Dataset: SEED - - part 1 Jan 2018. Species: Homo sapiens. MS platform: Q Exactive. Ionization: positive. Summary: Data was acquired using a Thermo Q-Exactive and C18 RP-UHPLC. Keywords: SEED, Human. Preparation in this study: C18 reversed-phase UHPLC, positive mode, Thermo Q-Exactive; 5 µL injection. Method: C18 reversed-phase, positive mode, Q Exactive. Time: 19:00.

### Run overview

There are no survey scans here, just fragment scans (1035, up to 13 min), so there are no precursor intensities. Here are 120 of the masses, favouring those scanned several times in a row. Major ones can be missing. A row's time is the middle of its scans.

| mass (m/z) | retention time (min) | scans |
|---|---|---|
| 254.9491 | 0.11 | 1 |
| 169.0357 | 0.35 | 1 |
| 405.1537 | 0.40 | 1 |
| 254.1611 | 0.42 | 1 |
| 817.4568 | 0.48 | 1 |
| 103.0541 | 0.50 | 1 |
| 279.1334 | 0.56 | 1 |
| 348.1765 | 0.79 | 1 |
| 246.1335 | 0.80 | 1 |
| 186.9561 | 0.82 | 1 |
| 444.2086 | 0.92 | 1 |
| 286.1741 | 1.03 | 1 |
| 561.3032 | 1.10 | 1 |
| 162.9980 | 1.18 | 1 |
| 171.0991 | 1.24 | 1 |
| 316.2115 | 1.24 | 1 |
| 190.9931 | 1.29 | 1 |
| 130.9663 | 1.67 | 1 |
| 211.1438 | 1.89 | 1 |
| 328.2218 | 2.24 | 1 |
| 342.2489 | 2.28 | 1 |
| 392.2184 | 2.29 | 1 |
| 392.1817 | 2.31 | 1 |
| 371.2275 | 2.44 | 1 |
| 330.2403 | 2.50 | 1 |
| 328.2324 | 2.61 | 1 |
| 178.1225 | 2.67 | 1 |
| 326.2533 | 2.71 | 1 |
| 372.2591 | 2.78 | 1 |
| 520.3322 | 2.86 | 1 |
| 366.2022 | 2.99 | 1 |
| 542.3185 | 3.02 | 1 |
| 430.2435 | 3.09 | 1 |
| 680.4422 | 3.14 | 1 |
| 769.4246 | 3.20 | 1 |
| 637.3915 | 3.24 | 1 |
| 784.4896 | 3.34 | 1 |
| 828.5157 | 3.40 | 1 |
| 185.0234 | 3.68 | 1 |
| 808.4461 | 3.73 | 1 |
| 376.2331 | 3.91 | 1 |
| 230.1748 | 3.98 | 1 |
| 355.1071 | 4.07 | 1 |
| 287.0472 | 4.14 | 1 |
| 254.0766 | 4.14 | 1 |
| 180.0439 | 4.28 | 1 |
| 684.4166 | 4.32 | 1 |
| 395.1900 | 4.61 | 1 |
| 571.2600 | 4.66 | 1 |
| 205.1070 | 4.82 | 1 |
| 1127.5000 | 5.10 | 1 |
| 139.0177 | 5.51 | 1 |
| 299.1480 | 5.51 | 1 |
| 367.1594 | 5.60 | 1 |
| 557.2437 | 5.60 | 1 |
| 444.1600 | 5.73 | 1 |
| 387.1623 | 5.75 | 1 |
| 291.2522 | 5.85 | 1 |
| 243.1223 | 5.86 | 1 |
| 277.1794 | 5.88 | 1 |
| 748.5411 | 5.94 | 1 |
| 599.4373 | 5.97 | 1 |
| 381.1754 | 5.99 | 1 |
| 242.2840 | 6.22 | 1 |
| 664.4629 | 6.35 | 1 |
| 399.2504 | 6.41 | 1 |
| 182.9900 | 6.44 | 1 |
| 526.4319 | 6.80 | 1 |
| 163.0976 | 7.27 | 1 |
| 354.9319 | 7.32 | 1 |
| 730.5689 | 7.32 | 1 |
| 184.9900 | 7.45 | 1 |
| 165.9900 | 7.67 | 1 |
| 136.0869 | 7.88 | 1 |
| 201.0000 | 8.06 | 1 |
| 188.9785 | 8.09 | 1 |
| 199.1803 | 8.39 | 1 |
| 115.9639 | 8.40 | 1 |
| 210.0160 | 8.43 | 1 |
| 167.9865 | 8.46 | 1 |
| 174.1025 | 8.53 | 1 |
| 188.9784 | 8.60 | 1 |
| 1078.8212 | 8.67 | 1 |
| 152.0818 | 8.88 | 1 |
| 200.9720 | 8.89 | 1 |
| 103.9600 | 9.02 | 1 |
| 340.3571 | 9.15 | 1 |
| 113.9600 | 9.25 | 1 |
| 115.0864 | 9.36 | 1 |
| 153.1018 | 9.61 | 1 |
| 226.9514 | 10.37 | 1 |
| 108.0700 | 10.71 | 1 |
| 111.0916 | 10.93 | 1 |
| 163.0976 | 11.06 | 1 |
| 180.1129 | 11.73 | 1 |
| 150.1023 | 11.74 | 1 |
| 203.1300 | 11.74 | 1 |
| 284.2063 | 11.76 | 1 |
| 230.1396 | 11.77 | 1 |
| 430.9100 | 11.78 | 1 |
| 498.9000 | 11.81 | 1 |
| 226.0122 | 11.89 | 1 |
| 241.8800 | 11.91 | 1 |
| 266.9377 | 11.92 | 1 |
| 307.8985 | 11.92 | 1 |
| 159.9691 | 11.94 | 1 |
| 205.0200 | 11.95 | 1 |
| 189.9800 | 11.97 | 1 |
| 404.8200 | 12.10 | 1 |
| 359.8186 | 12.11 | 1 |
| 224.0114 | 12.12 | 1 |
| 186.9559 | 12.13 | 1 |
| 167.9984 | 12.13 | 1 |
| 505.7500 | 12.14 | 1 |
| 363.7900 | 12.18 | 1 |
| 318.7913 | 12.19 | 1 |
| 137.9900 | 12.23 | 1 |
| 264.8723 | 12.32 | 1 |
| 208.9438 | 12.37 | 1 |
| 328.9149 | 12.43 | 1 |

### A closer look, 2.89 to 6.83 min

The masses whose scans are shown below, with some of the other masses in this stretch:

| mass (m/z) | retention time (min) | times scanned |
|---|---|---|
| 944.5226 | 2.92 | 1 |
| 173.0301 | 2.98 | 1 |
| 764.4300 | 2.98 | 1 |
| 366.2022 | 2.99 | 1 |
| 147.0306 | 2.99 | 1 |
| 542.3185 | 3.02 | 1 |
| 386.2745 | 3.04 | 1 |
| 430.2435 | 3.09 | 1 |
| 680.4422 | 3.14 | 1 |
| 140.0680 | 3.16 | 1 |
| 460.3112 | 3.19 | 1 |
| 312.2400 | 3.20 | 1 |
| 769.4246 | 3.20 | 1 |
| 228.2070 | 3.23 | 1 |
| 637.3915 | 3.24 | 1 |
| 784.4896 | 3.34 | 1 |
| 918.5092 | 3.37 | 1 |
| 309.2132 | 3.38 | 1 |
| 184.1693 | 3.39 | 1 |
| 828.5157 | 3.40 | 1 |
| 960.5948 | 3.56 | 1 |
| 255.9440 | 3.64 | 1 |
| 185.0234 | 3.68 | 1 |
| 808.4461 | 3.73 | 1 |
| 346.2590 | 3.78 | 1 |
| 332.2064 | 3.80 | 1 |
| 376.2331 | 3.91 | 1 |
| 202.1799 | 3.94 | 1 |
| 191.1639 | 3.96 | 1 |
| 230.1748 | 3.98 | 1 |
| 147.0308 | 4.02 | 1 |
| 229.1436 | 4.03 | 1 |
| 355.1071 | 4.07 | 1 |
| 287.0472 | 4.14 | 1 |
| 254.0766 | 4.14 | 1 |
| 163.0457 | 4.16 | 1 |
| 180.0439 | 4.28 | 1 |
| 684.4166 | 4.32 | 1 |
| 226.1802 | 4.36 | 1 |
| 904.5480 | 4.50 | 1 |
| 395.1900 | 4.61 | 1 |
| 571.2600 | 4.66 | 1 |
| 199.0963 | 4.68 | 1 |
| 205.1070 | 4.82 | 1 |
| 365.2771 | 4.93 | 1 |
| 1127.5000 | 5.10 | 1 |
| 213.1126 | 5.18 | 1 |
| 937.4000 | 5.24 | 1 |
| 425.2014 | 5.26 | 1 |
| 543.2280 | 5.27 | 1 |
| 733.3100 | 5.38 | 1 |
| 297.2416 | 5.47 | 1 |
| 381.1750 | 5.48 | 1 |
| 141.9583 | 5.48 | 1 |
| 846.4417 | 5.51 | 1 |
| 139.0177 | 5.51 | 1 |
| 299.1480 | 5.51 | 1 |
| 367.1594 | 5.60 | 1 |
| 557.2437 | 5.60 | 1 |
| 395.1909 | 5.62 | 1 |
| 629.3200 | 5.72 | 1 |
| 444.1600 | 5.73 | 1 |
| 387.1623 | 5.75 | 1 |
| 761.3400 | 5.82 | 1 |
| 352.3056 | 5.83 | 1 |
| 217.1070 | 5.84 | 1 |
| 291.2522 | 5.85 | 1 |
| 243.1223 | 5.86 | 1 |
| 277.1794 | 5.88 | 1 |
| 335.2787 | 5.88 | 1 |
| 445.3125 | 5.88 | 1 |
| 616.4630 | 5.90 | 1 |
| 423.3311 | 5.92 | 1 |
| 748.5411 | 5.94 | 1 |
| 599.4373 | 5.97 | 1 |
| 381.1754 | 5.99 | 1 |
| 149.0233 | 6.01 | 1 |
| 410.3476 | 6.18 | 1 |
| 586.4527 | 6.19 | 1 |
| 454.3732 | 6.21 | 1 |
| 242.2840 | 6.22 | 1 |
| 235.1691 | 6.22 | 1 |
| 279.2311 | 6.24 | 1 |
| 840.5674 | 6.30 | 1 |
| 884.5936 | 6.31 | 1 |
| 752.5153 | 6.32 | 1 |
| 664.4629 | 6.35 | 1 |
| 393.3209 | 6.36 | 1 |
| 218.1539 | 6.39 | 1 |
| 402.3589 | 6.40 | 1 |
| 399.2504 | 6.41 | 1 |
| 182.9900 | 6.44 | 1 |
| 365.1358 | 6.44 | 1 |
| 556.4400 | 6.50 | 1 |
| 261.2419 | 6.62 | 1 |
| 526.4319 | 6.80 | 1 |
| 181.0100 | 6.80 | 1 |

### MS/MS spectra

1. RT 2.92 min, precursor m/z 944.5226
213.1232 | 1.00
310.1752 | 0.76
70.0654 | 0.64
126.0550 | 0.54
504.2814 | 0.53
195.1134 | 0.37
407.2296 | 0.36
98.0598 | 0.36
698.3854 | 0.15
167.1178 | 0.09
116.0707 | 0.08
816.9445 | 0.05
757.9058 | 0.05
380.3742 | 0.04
Small ions: 167.1178 C9H15N2O+, 126.0550 C6H8NO2+, 116.0707 C5H10NO2+, 98.0598 C5H8NO+, 70.0654 C4H8N+. No formula scored well. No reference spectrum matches.

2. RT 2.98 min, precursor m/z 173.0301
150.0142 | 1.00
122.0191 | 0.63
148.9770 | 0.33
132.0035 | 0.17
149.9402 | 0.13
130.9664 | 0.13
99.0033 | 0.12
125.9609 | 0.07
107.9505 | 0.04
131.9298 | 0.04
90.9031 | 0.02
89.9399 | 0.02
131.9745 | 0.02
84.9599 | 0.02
Reads as inorganic or metal-containing ion. (p = 0.80)

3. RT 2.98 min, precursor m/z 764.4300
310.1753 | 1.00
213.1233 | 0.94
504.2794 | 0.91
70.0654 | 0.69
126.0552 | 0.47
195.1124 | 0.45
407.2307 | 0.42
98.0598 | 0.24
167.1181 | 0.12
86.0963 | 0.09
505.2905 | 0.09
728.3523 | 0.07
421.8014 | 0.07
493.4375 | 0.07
Ion formula probably C40H58N7O8+. (p = 0.54).
Assigned peaks: m/z 310.1753 C15H24N3O4+; m/z 213.1233 C10H17N2O3+; m/z 195.1124 C10H15N2O2+; m/z 167.1181 C9H15N2O+; m/z 126.0552 C6H8NO2+; m/z 98.0598 C5H8NO+; m/z 86.0963 C5H12N+; m/z 70.0654 C4H8N+

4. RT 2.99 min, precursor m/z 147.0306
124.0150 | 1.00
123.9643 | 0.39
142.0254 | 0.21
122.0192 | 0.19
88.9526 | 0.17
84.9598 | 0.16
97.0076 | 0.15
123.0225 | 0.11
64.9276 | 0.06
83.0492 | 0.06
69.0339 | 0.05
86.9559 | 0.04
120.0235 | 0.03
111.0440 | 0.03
Small ions: 83.0492 C5H7O+, 69.0339 C4H5O+. No formula scored well. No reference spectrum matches.

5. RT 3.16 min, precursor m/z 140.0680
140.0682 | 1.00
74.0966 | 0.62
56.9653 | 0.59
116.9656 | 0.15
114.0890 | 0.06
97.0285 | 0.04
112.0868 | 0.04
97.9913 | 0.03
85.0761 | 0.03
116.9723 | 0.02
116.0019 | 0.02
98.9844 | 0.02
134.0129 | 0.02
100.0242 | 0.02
Ion formula C5H11NNaO2+; adduct and structure open. This ion alone may not settle the call. Some main peaks are unassigned, so the spectrum may be mixed.

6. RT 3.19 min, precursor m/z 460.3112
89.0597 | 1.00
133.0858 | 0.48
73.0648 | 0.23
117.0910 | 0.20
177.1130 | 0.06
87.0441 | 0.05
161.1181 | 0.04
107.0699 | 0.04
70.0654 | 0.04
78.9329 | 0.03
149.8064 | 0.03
[M+NH4]+ of C20H42O10, probably PEG-10EO, CCOCCOCCOCCOCCOCCOCCOCCOCCOCCO. (p = 0.74). Likely class: Organooxygen compounds.
Candidates for C20H42O10 [M+NH4]+, with the chance of each: PEG-10EO, CCOCCOCCOCCOCCOCCOCCOCCOCCOCCO 0.74; not listed 0.26
Assigned peaks: m/z 177.1130 C8H17O4+; m/z 161.1181 C8H17O3+; m/z 133.0858 C6H13O3+; m/z 117.0910 C6H13O2+; m/z 107.0699 C4H11O3+; m/z 89.0597 C4H9O2+; m/z 87.0441 C4H7O2+; m/z 73.0648 C4H9O+

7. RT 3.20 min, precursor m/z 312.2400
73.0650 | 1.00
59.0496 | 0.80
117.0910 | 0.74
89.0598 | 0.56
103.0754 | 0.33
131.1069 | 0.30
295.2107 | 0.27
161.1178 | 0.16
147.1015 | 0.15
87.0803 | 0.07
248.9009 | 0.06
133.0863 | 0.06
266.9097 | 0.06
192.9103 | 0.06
[M+NH4]+ of C14H30O6; a weak lead is COCCCOCCOCCOCCOCCCOC or something close to it. (p = 0.52).
Assigned peaks: m/z 295.2107 C14H31O6+ (loss of NH3); m/z 161.1178 C8H17O3+; m/z 147.1015 C7H15O3+; m/z 133.0863 C6H13O3+; m/z 131.1069 C7H15O2+; m/z 117.0910 C6H13O2+; m/z 103.0754 C5H11O2+; m/z 89.0598 C4H9O2+; m/z 87.0803 C5H11O+; m/z 73.0650 C4H9O+; m/z 59.0496 C3H7O+

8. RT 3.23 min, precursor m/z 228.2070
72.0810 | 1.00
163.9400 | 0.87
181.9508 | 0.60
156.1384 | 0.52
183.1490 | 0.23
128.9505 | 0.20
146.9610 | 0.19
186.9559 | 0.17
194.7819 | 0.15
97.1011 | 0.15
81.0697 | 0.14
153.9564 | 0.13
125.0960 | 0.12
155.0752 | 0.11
Ion formula probably C12H26N3O+.

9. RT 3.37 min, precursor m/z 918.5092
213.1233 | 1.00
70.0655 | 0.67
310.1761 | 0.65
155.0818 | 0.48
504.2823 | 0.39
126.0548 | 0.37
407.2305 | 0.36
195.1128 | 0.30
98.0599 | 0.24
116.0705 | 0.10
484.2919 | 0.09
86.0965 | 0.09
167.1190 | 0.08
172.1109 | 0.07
Small ions: 155.0818 C7H11N2O2+, 126.0548 C6H8NO2+, 116.0705 C5H10NO2+, 98.0599 C5H8NO+, 86.0965 C5H12N+, 70.0655 C4H8N+. No formula scored well. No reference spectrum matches.

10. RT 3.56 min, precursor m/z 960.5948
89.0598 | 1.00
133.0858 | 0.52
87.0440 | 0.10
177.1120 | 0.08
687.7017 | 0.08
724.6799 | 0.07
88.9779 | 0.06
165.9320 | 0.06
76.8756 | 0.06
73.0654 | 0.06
[M+NH4]+ of C42H86O22, probably OCCOCCOCCOCCOCCOCCOCCOCCOCCOCCOCCOCCOCCOCCOCCOCCOCCOCCOCCOCCOCCO. (p = 0.75).
Candidates for C42H86O22 [M+NH4]+, with the chance of each: OCCOCCOCCOCCOCCOCCOCCOCCOCCOCCOCCOCCOCCOCCOCCOCCOCCOCCOCCOCCOCCO 0.75; not listed 0.25
Assigned peaks: m/z 177.1120 C8H17O4+; m/z 133.0858 C6H13O3+; m/z 89.0598 C4H9O2+; m/z 87.0440 C4H7O2+; m/z 73.0654 C4H9O+

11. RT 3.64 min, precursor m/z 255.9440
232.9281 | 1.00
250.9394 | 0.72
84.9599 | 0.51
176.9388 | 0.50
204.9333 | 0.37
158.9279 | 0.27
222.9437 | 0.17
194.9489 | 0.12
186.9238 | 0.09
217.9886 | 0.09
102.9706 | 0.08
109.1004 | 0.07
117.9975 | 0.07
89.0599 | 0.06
Reads as inorganic or metal-containing ion. (p = 0.80)

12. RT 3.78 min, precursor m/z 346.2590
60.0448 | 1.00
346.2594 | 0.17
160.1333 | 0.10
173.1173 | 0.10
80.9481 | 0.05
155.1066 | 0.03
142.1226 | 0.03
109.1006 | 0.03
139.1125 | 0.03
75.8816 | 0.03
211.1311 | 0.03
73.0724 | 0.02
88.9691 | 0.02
Candidate ion formulas, none certain: C18H36NO5+ 0.84. If C18H36NO5+: fragments: 173.1173 C9H17O3+, 160.1333 C8H18NO2+, 60.0448 C2H6NO+. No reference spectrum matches.

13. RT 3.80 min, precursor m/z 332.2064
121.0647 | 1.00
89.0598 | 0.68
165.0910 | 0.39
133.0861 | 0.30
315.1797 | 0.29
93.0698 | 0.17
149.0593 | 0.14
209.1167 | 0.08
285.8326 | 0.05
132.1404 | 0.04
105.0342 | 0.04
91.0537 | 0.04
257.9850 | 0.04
[M+NH4]+ of C16H26O6, probably 2-[2-[2-[2-(2-phenoxyethoxy)ethoxy]ethoxy]ethoxy]ethanol, OCCOCCOCCOCCOCCOc1ccccc1. (p = 0.75).
Candidates for C16H26O6 [M+NH4]+, with the chance of each: 2-[2-[2-[2-(2-phenoxyethoxy)ethoxy]ethoxy]ethoxy]ethanol, OCCOCCOCCOCCOCCOc1ccccc1 0.75; not listed 0.25
Assigned peaks: m/z 315.1797 C16H27O6+ (loss of NH3); m/z 165.0910 C10H13O2+; m/z 149.0593 C9H9O2+; m/z 133.0861 C6H13O3+ (loss of C10H17NO3); m/z 121.0647 C8H9O+; m/z 105.0342 C7H5O+; m/z 93.0698 C7H9+; m/z 91.0537 C7H7+; m/z 89.0598 C4H9O2+

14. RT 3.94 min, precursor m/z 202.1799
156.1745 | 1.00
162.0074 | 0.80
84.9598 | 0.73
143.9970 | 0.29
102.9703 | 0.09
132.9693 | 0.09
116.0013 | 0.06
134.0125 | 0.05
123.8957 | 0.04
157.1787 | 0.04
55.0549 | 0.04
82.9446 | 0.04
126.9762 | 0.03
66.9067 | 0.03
C11H24NO2+; most likely C11H23NO2 as [M+H]+. No structure assigned. Some main peaks are unassigned, so the spectrum may be mixed.

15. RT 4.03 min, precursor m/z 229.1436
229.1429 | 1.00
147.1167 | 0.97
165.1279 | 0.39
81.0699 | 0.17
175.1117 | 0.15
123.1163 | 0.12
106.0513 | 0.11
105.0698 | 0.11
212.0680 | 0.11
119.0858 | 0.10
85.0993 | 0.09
A weak lead: FA 12:2;O2, C12H20O4, [M+H]+. (p = 0.69).
Assigned peaks: m/z 229.1429 precursor; m/z 175.1117 C12H15O+ (loss of 3 H2O); m/z 165.1279 C11H17O+ (loss of CH2O2 + H2O); m/z 147.1167 C11H15+; m/z 123.1163 C9H15+ (loss of C3H6O4); m/z 119.0858 C9H11+; m/z 105.0698 C8H9+; m/z 81.0699 C6H9+ (loss of C6H12O4)

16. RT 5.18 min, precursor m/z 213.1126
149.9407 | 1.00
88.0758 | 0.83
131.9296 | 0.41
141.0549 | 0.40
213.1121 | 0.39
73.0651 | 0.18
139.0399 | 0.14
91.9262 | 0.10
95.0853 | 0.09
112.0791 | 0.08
Ion formula C11H17O4+; adduct and structure open. A better scan would help confirm this.

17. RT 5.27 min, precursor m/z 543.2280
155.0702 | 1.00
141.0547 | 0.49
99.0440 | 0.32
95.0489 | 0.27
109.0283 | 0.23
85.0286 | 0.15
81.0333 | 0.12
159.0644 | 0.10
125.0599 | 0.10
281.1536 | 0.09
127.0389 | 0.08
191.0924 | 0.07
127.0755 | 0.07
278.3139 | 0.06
Small ions: 155.0702 C8H11O3+, 141.0547 C7H9O3+, 127.0755 C7H11O2+, 127.0389 C6H7O3+, 125.0599 C7H9O2+, 109.0283 C6H5O2+, 99.0440 C5H7O2+, 95.0489 C6H7O+, 85.0286 C4H5O2+, 81.0333 C5H5O+. No formula scored well. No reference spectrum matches.

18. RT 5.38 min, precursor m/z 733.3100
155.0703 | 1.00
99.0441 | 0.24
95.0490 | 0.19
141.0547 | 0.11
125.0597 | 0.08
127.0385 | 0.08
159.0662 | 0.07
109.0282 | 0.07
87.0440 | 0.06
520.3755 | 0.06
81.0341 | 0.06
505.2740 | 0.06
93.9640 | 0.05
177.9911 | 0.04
Small ions: 155.0703 C8H11O3+, 141.0547 C7H9O3+, 125.0597 C7H9O2+, 109.0282 C6H5O2+, 99.0441 C5H7O2+, 95.0490 C6H7O+, 87.0440 C4H7O2+, 81.0341 C5H5O+. No formula scored well. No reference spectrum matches.

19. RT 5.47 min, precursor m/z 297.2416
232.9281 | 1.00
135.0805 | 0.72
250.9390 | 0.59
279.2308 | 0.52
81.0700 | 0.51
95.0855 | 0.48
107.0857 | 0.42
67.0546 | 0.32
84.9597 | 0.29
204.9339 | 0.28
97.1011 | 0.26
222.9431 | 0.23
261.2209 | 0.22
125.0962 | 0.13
Ion formula C18H33O3+; adduct and structure open. (p = 0.98).
Assigned peaks: m/z 279.2308 C18H31O2+ (loss of H2O); m/z 261.2209 C18H29O+ (loss of 2 H2O); m/z 135.0805 C9H11O+; m/z 125.0962 C8H13O+ (loss of C10H20O2); m/z 107.0857 C8H11+ (loss of C10H22O3); m/z 97.1011 C7H13+; m/z 95.0855 C7H11+; m/z 81.0700 C6H9+; m/z 67.0546 C5H7+

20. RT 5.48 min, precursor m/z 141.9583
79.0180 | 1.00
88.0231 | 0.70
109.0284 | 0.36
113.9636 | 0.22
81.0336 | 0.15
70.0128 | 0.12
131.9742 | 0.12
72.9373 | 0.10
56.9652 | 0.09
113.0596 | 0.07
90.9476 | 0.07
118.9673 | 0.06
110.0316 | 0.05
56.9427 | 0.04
Reads as inorganic or metal-containing ion. (p = 0.80)

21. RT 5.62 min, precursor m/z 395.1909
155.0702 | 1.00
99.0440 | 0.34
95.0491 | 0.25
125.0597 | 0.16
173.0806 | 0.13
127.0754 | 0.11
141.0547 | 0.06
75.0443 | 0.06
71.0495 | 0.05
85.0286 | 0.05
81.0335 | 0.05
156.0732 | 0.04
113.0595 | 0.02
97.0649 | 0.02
C17H31O10+; most likely C17H30O10 as [M+H]+. No structure assigned. (p = 0.80).
Candidates for C17H30O10 [M+H]+, with the chance of each: COCC1OC(OC2C3COC(O3)C(OC)C2OC)C(OC)C(OC)C1O (in silico) 0.10; COCC1OC(OC2C3COC(O3)C(O)C2OC)C(OC)C(OC)C1OC (in silico) 0.03; COCC1OC(OC2C=C(OC)C(O)OC2CO)C(OC)C(OC)C1OC 0.03; COCC1OC(OC2C3COC(O3)C(OC)C2OC)C(O)C(OC)C1OC (in silico) 0.03; not listed 0.81
Assigned peaks: m/z 173.0806 C8H13O4+; m/z 155.0702 C8H11O3+; m/z 141.0547 C7H9O3+; m/z 127.0754 C7H11O2+; m/z 125.0597 C7H9O2+; m/z 99.0440 C5H7O2+; m/z 95.0491 C6H7O+; m/z 85.0286 C4H5O2+; m/z 81.0335 C5H5O+; m/z 75.0443 C3H7O2+; m/z 71.0495 C4H7O+

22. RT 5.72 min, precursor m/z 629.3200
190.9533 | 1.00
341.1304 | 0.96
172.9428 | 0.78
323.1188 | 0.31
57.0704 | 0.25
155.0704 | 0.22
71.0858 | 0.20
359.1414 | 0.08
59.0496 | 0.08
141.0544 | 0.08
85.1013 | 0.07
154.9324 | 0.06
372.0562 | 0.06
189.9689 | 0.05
Small ions: 155.0704 C8H11O3+, 141.0544 C7H9O3+, 85.1013 C6H13+, 71.0858 C5H11+, 59.0496 C3H7O+, 57.0704 C4H9+. No formula scored well. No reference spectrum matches.

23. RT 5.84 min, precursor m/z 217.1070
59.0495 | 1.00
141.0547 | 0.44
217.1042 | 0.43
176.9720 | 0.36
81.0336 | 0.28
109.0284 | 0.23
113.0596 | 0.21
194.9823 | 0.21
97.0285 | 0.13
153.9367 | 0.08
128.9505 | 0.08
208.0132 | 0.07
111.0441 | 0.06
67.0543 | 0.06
Ion formula probably C10H17O5+. (p = 0.64).
Candidates for C10H16O5 [M+H]+, with the chance of each: COC1OC2(CC2O)C2OC(C)(C)OC12 0.25; COC1C(C2CO2)OC2OC(C)(C)OC21 0.06; not listed 0.69
Assigned peaks: m/z 141.0547 C7H9O3+ (loss of C3H8O2); m/z 113.0596 C6H9O2+ (loss of C4H8O3); m/z 111.0441 C6H7O2+ (loss of C4H10O3); m/z 109.0284 C6H5O2+; m/z 97.0285 C5H5O2+ (loss of C5H12O3); m/z 81.0336 C5H5O+ (loss of C5H12O4); m/z 67.0543 C5H7+ (loss of C5H10O5); m/z 59.0495 C3H7O+ (loss of C7H10O4)

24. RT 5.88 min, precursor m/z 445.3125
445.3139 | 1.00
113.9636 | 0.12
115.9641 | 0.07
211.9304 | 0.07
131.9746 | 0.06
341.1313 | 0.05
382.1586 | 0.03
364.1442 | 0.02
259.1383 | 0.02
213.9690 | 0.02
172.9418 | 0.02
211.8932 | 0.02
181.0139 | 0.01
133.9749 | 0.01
Ion formula C22H46NaO7+; adduct and structure open. This ion alone may not settle the call.

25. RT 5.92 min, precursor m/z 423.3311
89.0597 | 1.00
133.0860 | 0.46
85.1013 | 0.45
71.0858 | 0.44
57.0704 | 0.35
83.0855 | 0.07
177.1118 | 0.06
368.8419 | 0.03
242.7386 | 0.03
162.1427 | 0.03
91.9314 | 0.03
[M+H]+ of C22H46O7; a weak lead is CCCCCCCCCCOCCOCCOCCOCCOCCOCCO or something close to it. (p = 0.60).
Assigned peaks: m/z 177.1118 C8H17O4+; m/z 133.0860 C6H13O3+; m/z 89.0597 C4H9O2+; m/z 85.1013 C6H13+; m/z 83.0855 C6H11+; m/z 71.0858 C5H11+; m/z 57.0704 C4H9+

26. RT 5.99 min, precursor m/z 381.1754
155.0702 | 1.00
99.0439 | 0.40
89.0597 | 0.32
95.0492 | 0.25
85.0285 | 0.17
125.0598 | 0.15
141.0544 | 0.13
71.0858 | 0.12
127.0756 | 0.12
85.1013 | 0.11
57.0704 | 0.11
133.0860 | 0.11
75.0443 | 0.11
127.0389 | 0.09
C16H29O10+; most likely C16H28O10 as [M+H]+. No structure assigned. (p = 0.84).
Assigned peaks: m/z 155.0702 C8H11O3+; m/z 141.0544 C7H9O3+; m/z 133.0860 C6H13O3+; m/z 127.0756 C7H11O2+; m/z 127.0389 C6H7O3+; m/z 125.0598 C7H9O2+; m/z 99.0439 C5H7O2+; m/z 95.0492 C6H7O+; m/z 89.0597 C4H9O2+; m/z 85.1013 C6H13+; m/z 85.0285 C4H5O2+; m/z 75.0443 C3H7O2+; m/z 71.0858 C5H11+; m/z 57.0704 C4H9+

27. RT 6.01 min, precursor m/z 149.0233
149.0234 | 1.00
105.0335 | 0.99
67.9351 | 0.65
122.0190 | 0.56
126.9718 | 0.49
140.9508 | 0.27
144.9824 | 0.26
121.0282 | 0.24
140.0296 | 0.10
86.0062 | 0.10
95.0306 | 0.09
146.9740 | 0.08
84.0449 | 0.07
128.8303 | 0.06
Ion formula probably C8H5O3+. A better scan would help confirm this.

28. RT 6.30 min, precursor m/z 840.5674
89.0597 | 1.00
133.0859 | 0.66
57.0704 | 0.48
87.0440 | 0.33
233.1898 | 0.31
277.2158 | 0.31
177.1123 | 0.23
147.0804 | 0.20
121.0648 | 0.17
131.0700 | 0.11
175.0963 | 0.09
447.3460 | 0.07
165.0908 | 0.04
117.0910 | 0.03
C42H82NO15+; most likely C42H78O15 as [M+NH4]+. No structure assigned. (p = 0.72).
Assigned peaks: m/z 447.3460 C28H47O4+; m/z 277.2158 C18H29O2+; m/z 233.1898 C16H25O+; m/z 177.1123 C8H17O4+; m/z 175.0963 C8H15O4+; m/z 147.0804 C10H11O+; m/z 133.0859 C6H13O3+; m/z 131.0700 C6H11O3+; m/z 121.0648 C8H9O+; m/z 89.0597 C4H9O2+; m/z 87.0440 C4H7O2+; m/z 57.0704 C4H9+

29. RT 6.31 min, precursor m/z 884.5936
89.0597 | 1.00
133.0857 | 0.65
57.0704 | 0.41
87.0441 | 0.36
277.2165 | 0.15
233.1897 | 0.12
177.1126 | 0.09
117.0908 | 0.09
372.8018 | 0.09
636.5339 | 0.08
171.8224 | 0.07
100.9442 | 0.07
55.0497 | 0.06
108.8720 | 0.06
Tentatively CC(C)(C)CC(C)(C)c1ccc(OCCOCCOCCOCCOCCOCCOCCOCCOCCOCCOCCOCCOCCOCCOCCO)cc1 (C44H82O16, [M+NH4]+). (p = 0.62). Likely class: Benzene and substituted derivatives.
Candidates for C44H82O16 [M+NH4]+, with the chance of each: CC(C)(C)CC(C)(C)c1ccc(OCCOCCOCCOCCOCCOCCOCCOCCOCCOCCOCCOCCOCCOCCOCCO)cc1 0.62; not listed 0.38
Assigned peaks: m/z 277.2165 C18H29O2+; m/z 233.1897 C16H25O+; m/z 177.1126 C8H17O4+; m/z 133.0857 C6H13O3+; m/z 117.0908 C6H13O2+; m/z 89.0597 C4H9O2+; m/z 87.0441 C4H7O2+; m/z 57.0704 C4H9+

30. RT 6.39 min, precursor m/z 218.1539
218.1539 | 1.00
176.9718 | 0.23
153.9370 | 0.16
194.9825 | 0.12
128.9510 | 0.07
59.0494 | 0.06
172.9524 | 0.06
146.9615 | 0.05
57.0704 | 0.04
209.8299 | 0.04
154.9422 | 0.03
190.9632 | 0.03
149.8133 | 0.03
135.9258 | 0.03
Reads as inorganic or metal-containing ion. (p = 0.80)

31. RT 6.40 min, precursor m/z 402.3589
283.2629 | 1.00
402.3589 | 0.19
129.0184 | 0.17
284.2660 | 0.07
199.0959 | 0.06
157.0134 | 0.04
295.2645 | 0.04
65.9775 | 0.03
Ion formula probably C23H48NO4+. (p = 0.76).
Assigned peaks: m/z 402.3589 precursor; m/z 283.2629 C18H35O2+ (loss of C5H13NO2)

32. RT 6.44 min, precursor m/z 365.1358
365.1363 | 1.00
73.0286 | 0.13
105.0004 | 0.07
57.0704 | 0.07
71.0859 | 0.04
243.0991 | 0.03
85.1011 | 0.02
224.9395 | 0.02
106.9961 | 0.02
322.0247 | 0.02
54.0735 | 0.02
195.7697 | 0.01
Ion formula probably C20H22NaO5+. (p = 0.57).
Assigned peaks: m/z 365.1363 precursor; m/z 243.0991 C13H16NaO3+ (loss of C7H6O2); m/z 85.1011 C6H13+; m/z 73.0286 C3H5O2+; m/z 71.0859 C5H11+; m/z 57.0704 C4H9+

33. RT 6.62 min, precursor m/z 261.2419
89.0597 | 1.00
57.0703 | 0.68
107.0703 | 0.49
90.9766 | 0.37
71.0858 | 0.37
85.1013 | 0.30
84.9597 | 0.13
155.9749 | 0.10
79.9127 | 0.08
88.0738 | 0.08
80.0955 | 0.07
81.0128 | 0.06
[M+H]+ of C15H32O3; probably 2-(2-undecoxyethoxy)ethanol, CCCCCCCCCCCOCCOCCO or a near isomer. (p = 0.73). Likely class: Organooxygen compounds.
Assigned peaks: m/z 107.0703 C4H11O3+ (loss of C11H22); m/z 85.1013 C6H13+ (loss of C9H20O3); m/z 71.0858 C5H11+ (loss of C10H22O3); m/z 57.0703 C4H9+

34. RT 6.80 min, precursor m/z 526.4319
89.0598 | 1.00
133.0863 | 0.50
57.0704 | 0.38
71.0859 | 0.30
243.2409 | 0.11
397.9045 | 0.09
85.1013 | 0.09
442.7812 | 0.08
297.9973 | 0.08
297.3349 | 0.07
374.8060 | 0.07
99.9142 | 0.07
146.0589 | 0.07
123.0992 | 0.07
[M+NH4]+ of C27H56O8; a weak lead is CCCCCCCCCCCCCOCCOCCOCCOCCOCCOCCOCCO or something close to it. (p = 0.66). Likely class: Organooxygen compounds.
Assigned peaks: m/z 85.1013 C6H13+; m/z 71.0859 C5H11+; m/z 57.0704 C4H9+

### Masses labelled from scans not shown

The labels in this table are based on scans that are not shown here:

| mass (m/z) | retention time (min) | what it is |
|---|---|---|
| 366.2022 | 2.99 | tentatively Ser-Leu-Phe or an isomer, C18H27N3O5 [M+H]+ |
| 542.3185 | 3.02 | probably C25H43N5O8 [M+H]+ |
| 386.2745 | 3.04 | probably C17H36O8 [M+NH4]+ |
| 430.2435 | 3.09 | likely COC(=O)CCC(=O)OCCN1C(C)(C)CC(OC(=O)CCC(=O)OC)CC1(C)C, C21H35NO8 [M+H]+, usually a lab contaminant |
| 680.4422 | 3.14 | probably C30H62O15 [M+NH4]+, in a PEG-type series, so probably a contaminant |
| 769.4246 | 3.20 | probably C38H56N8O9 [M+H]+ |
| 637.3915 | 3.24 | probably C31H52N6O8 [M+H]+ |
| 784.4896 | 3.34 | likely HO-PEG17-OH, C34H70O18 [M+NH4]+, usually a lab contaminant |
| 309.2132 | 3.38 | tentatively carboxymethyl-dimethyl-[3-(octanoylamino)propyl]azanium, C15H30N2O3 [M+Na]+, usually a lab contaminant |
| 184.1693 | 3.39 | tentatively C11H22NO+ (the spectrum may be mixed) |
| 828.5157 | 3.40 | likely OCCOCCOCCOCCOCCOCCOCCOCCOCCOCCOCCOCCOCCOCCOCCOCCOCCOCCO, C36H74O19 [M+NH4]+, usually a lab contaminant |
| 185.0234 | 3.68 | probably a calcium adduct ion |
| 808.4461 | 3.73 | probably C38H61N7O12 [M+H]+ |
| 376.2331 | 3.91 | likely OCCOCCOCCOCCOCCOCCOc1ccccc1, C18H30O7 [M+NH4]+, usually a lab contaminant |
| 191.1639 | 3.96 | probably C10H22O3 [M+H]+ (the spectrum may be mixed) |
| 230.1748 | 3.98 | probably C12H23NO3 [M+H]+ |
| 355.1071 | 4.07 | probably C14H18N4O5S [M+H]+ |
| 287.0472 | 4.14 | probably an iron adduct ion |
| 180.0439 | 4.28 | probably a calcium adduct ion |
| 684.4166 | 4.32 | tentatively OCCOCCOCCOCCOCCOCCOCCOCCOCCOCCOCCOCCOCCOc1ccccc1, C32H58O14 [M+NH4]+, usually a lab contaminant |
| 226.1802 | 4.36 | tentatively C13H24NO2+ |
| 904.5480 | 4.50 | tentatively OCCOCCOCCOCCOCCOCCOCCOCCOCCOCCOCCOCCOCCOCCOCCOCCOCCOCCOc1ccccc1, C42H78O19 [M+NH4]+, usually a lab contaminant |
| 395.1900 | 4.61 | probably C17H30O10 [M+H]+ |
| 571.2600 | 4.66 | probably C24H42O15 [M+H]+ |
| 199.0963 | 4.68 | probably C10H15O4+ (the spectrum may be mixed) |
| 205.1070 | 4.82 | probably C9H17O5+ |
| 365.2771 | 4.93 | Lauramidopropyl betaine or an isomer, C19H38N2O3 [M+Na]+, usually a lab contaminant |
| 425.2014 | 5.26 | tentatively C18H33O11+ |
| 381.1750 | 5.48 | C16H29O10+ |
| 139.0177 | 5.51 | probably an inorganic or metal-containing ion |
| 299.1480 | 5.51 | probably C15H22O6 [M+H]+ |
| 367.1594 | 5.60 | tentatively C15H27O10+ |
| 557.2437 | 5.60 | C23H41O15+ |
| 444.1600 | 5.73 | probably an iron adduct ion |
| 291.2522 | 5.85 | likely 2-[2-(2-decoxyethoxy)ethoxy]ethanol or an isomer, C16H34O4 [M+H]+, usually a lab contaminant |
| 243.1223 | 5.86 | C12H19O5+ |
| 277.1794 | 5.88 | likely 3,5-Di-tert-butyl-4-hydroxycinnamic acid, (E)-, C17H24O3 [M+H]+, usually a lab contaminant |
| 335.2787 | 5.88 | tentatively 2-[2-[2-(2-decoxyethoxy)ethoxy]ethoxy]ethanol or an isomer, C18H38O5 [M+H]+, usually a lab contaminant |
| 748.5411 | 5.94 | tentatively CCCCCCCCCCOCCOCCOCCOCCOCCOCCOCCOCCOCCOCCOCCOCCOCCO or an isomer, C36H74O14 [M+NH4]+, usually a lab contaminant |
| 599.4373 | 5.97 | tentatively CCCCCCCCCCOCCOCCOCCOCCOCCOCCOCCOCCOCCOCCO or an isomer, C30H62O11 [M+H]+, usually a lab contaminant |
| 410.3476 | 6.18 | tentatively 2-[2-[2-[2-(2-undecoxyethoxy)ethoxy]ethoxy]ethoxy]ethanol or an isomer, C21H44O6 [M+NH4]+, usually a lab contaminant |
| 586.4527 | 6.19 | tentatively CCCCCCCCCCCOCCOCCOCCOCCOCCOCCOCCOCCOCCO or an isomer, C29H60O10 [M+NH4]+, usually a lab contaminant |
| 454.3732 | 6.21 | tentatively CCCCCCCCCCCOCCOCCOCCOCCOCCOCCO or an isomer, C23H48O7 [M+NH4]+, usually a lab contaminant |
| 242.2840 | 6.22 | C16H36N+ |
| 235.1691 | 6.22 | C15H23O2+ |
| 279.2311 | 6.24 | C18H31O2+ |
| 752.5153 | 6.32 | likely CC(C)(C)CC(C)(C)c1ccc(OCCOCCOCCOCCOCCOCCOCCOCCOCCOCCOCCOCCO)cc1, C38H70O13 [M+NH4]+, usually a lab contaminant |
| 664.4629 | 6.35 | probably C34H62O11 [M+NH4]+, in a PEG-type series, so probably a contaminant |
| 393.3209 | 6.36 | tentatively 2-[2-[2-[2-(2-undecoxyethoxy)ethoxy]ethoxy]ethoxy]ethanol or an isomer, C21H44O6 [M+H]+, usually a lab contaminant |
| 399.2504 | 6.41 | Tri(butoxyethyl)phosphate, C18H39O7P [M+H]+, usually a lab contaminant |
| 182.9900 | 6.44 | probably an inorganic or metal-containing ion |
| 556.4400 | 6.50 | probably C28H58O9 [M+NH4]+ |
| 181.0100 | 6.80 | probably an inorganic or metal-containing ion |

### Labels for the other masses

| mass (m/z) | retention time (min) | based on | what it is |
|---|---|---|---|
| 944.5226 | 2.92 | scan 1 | unlabelled |
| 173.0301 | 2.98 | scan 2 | probably an inorganic or metal-containing ion |
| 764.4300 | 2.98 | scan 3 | tentatively C40H58N7O8+ |
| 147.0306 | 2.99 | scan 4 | unlabelled |
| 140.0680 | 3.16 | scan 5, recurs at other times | probably C5H11NNaO2+ (the spectrum may be mixed) (perhaps background, or a peak's tail) |
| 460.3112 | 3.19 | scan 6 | likely PEG-10EO, C20H42O10 [M+NH4]+, usually a lab contaminant |
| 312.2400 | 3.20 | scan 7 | tentatively COCCCOCCOCCOCCOCCCOC or an isomer, C14H30O6 [M+NH4]+, usually a lab contaminant |
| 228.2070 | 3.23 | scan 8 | tentatively C12H26N3O+ |
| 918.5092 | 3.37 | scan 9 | unlabelled |
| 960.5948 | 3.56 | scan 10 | likely OCCOCCOCCOCCOCCOCCOCCOCCOCCOCCOCCOCCOCCOCCOCCOCCOCCOCCOCCOCCOCCO, C42H86O22 [M+NH4]+, usually a lab contaminant |
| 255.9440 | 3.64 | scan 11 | probably an inorganic or metal-containing ion |
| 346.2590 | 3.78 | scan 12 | unlabelled |
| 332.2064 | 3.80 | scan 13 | likely 2-[2-[2-[2-(2-phenoxyethoxy)ethoxy]ethoxy]ethoxy]ethanol, C16H26O6 [M+NH4]+, usually a lab contaminant |
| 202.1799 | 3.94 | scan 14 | probably C11H23NO2 [M+H]+ (the spectrum may be mixed) |
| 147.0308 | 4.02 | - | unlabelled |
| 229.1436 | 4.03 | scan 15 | tentatively FA 12:2;O2, C12H20O4 [M+H]+ |
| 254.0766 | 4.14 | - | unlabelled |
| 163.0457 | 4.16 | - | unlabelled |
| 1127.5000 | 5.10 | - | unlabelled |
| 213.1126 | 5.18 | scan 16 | probably C11H17O4+ |
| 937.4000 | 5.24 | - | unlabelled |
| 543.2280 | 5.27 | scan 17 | unlabelled |
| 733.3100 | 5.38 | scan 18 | unlabelled |
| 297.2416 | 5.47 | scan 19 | C18H33O3+ |
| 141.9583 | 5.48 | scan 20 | probably an inorganic or metal-containing ion |
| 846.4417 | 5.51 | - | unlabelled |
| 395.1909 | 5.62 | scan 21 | probably C17H30O10 [M+H]+ |
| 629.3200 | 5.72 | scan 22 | unlabelled |
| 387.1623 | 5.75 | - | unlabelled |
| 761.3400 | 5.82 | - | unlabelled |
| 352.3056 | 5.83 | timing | probably [M+NH4]+ of the molecule that gives 335.2787 (C18H38O5), usually a lab contaminant |
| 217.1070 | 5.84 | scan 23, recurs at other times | tentatively C10H17O5+ (perhaps background, or a peak's tail) |
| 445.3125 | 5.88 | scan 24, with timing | probably [M+Na]+ of the molecule that gives 423.3311 (tentatively CCCCCCCCCCOCCOCCOCCOCCOCCOCCO or an isomer), usually a lab contaminant |
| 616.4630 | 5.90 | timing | probably [M+NH4]+ of the molecule that gives 599.4373 (tentatively CCCCCCCCCCOCCOCCOCCOCCOCCOCCOCCOCCOCCOCCO or an isomer), usually a lab contaminant |
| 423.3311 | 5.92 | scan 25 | tentatively CCCCCCCCCCOCCOCCOCCOCCOCCOCCO or an isomer, C22H46O7 [M+H]+, usually a lab contaminant |
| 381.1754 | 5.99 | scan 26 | probably C16H28O10 [M+H]+ |
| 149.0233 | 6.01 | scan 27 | tentatively C8H5O3+ |
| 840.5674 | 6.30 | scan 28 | probably C42H78O15 [M+NH4]+, in a PEG-type series, so probably a contaminant |
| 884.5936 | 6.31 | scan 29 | tentatively CC(C)(C)CC(C)(C)c1ccc(OCCOCCOCCOCCOCCOCCOCCOCCOCCOCCOCCOCCOCCOCCOCCO)cc1, C44H82O16 [M+NH4]+, usually a lab contaminant |
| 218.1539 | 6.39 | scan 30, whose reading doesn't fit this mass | unlabelled |
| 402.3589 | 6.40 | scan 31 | tentatively C23H48NO4+ |
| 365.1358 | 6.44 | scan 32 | tentatively C20H22NaO5+ |
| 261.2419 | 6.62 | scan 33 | likely 2-(2-undecoxyethoxy)ethanol or an isomer, C15H32O3 [M+H]+, usually a lab contaminant |
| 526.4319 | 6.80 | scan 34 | tentatively CCCCCCCCCCCCCOCCOCCOCCOCCOCCOCCOCCO or an isomer, C27H56O8 [M+NH4]+, usually a lab contaminant |

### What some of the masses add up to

- At 5.88 min, 2 masses probably come from one molecule, tentatively 2-[2-[2-(2-decoxyethoxy)ethoxy]ethoxy]ethanol or an isomer (C18H38O5), usually a lab contaminant: 335.2787 [M+H]+ and 352.3056 [M+NH4]+.
- At 5.92 min, 2 masses probably come from one molecule, tentatively CCCCCCCCCCOCCOCCOCCOCCOCCOCCO or an isomer (C22H46O7), usually a lab contaminant: 423.3311 [M+H]+ and 445.3125 [M+Na]+.
- At 5.97 min, 2 masses probably come from one molecule, tentatively CCCCCCCCCCOCCOCCOCCOCCOCCOCCOCCOCCOCCOCCO or an isomer (C30H62O11), usually a lab contaminant: 599.4373 [M+H]+ and 616.4630 [M+NH4]+.